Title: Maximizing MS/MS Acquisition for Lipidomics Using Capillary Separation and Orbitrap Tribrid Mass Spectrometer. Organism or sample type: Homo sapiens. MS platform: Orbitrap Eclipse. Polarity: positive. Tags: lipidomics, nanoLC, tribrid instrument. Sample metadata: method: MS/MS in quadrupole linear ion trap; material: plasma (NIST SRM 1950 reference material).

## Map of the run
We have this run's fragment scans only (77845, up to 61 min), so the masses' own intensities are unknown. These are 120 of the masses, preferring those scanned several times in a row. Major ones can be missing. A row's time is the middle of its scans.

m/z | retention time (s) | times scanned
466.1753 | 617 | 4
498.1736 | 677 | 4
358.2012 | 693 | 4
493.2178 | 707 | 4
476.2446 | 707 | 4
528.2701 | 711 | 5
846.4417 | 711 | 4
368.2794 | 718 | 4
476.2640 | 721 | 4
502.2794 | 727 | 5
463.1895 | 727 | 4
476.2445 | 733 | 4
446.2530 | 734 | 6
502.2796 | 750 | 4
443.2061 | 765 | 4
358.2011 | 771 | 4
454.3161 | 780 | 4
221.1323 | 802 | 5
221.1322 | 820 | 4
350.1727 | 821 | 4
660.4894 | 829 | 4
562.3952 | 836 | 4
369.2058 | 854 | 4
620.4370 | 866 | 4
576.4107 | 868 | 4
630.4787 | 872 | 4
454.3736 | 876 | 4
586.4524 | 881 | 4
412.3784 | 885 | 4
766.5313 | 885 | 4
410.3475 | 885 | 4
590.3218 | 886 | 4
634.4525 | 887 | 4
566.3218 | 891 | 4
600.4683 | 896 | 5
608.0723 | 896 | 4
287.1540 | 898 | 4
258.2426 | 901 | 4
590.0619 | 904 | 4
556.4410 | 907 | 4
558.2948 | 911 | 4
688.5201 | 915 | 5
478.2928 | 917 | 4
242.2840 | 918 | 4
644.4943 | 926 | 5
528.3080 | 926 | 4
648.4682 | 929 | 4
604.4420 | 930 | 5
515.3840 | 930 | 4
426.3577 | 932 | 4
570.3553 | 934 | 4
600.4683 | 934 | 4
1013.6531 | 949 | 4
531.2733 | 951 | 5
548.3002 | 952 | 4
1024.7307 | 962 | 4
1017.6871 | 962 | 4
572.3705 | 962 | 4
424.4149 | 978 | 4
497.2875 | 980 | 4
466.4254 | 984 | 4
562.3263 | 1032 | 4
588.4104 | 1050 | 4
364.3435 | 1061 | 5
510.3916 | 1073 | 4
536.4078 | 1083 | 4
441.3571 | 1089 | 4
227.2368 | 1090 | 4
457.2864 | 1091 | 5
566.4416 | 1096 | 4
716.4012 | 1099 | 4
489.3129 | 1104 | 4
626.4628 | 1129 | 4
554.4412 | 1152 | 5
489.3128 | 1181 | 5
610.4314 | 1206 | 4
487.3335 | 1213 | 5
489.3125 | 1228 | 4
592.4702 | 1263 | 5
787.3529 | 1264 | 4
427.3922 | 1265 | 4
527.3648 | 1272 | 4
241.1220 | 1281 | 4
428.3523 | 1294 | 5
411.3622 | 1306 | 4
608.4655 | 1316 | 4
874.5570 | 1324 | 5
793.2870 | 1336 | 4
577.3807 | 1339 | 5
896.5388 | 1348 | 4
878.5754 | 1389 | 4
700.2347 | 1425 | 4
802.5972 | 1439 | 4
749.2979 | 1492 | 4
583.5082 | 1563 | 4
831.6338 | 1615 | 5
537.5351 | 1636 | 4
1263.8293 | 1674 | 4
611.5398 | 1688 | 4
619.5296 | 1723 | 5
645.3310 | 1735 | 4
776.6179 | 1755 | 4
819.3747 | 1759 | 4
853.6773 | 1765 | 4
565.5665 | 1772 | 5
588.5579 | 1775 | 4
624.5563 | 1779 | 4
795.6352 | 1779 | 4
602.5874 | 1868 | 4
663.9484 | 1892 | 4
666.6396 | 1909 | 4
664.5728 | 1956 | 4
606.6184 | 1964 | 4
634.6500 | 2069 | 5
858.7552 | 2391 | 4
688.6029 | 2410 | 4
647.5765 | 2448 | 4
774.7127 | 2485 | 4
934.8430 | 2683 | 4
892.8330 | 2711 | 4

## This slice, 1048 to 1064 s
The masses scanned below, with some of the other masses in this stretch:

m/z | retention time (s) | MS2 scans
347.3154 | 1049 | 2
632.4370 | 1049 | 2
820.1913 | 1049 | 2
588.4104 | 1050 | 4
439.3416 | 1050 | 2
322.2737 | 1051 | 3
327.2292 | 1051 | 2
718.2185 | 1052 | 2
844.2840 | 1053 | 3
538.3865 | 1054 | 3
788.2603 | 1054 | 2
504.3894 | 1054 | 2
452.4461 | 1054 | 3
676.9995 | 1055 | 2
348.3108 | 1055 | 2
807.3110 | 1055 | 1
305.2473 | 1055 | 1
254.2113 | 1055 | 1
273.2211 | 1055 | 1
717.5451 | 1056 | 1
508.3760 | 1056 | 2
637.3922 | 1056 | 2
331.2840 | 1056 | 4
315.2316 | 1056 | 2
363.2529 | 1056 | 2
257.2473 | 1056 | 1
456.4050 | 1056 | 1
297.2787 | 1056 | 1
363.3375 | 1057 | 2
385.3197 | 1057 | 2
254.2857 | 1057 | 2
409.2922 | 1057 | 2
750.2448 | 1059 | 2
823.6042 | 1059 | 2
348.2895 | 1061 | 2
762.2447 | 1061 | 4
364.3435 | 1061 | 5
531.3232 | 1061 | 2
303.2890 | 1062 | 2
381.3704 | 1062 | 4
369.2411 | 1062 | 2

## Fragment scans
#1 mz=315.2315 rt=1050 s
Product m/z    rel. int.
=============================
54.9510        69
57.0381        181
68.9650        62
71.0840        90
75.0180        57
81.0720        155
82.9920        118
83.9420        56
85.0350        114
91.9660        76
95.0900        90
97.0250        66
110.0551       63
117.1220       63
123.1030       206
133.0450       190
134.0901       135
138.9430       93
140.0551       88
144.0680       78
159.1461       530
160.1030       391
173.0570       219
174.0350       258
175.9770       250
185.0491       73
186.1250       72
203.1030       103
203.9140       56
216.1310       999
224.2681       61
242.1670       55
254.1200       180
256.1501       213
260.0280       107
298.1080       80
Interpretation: Tentative composition C21H31O2+. This spectrum alone may not be enough to confirm it. Much of the strong signal is not assigned to this ion.

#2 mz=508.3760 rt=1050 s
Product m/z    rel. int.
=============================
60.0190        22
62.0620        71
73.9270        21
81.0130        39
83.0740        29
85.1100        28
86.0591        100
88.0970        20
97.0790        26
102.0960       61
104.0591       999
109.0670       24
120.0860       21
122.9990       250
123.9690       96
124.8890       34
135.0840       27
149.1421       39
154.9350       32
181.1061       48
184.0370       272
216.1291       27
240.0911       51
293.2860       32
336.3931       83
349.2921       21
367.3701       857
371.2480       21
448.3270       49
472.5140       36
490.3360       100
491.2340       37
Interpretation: Tentative composition C26H55NO6P+.

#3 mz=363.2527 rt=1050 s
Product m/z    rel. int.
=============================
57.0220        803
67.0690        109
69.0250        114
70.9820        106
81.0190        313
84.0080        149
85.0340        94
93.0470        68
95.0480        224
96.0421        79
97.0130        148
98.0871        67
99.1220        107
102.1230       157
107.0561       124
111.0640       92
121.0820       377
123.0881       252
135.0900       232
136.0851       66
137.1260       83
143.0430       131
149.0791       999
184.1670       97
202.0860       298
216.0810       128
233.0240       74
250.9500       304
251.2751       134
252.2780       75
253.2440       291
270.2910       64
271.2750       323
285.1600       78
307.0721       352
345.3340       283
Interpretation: Tentative composition C22H35O4+. Much of the strong signal is not assigned to this ion.

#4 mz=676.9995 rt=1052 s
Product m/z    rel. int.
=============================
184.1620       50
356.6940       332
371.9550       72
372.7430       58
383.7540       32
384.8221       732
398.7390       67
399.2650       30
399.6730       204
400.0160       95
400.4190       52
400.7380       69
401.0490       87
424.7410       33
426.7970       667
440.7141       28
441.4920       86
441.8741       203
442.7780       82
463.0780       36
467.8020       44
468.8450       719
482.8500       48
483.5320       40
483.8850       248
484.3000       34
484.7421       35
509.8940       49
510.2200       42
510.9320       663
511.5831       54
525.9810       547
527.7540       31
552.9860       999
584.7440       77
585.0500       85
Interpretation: Likely inorganic or metal-containing ion.

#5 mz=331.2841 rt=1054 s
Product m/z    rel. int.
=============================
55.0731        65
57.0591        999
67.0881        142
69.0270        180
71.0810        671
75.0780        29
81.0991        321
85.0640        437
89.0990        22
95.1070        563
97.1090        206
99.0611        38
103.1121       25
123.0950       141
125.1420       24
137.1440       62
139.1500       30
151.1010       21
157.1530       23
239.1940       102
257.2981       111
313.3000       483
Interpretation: Tentative composition C19H39O4+. Much of the strong signal is not assigned to this ion.

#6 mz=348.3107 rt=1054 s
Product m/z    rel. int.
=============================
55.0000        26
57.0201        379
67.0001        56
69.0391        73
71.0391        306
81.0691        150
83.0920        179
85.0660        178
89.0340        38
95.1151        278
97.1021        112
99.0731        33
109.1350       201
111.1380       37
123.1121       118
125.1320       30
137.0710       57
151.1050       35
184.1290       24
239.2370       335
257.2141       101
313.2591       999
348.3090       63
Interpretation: Tentative composition C19H42NO4+.

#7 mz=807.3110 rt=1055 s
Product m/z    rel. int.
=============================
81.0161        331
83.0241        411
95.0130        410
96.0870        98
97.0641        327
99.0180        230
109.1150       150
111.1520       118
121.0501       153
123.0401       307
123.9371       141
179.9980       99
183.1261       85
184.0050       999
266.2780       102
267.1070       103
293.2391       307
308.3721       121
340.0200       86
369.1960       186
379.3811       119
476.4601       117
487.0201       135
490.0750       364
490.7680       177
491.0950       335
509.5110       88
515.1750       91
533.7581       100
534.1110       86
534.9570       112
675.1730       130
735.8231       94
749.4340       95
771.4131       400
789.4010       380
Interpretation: Not annotated.

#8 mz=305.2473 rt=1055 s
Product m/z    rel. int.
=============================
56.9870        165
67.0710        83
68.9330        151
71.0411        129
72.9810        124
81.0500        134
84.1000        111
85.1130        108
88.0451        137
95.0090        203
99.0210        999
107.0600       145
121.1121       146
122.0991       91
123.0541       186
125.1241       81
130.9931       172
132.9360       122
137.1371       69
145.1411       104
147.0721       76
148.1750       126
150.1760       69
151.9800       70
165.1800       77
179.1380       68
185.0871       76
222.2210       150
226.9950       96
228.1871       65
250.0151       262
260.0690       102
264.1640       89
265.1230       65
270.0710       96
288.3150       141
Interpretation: Tentative composition C20H33O2+. Much of the strong signal is not assigned to this ion.

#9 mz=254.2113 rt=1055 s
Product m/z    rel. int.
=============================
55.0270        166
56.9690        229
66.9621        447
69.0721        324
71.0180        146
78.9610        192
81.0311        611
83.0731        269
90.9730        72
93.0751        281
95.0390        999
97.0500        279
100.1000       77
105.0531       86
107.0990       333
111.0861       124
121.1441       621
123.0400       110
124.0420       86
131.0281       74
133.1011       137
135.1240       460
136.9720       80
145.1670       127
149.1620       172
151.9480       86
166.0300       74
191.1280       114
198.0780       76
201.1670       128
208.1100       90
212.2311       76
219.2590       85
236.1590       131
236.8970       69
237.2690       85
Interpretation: Tentative composition C15H28NO2+. Much of the strong signal is not assigned to this ion.

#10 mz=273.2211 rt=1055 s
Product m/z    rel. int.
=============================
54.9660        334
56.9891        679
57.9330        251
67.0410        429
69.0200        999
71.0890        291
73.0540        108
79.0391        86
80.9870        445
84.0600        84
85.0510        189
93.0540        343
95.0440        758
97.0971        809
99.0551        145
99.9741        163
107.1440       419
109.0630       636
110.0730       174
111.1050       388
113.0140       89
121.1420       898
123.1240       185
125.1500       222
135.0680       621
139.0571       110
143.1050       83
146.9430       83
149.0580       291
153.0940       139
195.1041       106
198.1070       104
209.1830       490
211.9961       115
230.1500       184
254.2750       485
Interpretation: No annotation.

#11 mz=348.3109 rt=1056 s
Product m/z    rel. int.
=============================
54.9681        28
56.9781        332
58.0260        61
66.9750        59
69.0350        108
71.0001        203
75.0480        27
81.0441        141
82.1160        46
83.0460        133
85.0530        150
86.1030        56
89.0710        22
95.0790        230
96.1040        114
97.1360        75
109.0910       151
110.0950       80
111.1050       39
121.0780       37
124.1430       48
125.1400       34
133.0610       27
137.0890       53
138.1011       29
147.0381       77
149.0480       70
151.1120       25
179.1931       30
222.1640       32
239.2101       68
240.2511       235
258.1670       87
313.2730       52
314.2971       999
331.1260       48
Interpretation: Tentative composition C19H42NO4+. This scan alone may not settle the call. Much of the strong signal is not assigned to this ion.

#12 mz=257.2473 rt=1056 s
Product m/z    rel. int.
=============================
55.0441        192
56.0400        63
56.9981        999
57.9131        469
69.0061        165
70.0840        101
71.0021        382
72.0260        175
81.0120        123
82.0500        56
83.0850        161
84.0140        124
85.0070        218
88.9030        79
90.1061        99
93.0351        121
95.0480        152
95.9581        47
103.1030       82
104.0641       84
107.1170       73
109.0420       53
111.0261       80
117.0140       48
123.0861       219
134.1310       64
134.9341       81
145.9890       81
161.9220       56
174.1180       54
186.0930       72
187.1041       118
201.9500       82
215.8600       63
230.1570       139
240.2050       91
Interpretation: Tentative composition C16H33O2+. Much of the strong signal is not assigned to this ion.

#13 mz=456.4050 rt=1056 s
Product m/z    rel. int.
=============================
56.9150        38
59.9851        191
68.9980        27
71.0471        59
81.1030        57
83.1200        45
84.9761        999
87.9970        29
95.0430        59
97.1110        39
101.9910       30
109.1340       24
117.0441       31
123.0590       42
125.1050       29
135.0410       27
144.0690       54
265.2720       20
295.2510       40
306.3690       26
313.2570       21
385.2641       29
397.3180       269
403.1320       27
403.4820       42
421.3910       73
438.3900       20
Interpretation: Tentative composition C27H54NO4+.

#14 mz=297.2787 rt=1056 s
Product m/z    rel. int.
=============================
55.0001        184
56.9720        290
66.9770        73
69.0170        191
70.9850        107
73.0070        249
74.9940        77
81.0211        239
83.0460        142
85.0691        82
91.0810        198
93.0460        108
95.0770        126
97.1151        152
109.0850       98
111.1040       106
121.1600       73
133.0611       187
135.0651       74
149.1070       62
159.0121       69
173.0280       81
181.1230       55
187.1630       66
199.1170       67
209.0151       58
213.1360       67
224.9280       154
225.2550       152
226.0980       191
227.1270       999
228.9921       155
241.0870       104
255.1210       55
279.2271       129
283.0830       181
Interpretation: Not annotated.

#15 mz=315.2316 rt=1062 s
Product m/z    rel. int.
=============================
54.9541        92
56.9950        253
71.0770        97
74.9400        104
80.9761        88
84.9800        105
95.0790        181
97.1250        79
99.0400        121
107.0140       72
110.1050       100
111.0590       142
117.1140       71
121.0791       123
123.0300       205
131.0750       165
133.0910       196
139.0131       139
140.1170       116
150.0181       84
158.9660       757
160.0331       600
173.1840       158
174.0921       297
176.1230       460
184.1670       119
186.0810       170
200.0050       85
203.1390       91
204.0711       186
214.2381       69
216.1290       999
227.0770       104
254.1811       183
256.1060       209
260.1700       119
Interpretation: Composition C21H31O2+; not identified further. This ion alone may not settle the call. Much of the strong signal is not assigned to this ion.

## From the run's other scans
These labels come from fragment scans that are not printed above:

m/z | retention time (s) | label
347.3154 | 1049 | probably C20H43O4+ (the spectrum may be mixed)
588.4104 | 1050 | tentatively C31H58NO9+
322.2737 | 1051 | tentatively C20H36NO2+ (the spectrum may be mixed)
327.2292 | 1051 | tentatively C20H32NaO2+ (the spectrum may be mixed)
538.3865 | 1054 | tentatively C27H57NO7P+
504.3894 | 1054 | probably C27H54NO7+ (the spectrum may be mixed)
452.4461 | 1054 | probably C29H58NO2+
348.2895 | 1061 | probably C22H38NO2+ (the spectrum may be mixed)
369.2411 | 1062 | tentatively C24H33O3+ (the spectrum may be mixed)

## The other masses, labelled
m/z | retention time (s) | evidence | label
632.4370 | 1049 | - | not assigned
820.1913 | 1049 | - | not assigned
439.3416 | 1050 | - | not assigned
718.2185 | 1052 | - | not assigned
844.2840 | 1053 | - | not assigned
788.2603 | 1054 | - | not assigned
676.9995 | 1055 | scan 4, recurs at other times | probably an inorganic or metal-containing ion (perhaps background, or a peak's tail)
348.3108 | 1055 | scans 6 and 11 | tentatively C19H42NO4+
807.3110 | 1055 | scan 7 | not assigned
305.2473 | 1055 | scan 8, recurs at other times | tentatively C20H33O2+ (the spectrum may be mixed) (perhaps background, or a peak's tail)
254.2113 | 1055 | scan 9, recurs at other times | tentatively C15H28NO2+ (the spectrum may be mixed) (perhaps background, or a peak's tail)
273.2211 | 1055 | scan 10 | not assigned
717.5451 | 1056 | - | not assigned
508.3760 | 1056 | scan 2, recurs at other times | tentatively C26H55NO6P+ (perhaps background, or a peak's tail)
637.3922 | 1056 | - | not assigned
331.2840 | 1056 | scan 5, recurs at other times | tentatively C19H39O4+ (the spectrum may be mixed) (perhaps background, or a peak's tail)
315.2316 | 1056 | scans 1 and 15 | tentatively C21H31O2+ (the spectrum may be mixed)
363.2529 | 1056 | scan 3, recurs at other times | tentatively C22H35O4+ (the spectrum may be mixed) (perhaps background, or a peak's tail)
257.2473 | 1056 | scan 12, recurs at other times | tentatively C16H33O2+ (the spectrum may be mixed) (perhaps background, or a peak's tail)
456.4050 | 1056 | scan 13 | tentatively C27H54NO4+
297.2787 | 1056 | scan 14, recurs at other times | not assigned (perhaps background, or a peak's tail)
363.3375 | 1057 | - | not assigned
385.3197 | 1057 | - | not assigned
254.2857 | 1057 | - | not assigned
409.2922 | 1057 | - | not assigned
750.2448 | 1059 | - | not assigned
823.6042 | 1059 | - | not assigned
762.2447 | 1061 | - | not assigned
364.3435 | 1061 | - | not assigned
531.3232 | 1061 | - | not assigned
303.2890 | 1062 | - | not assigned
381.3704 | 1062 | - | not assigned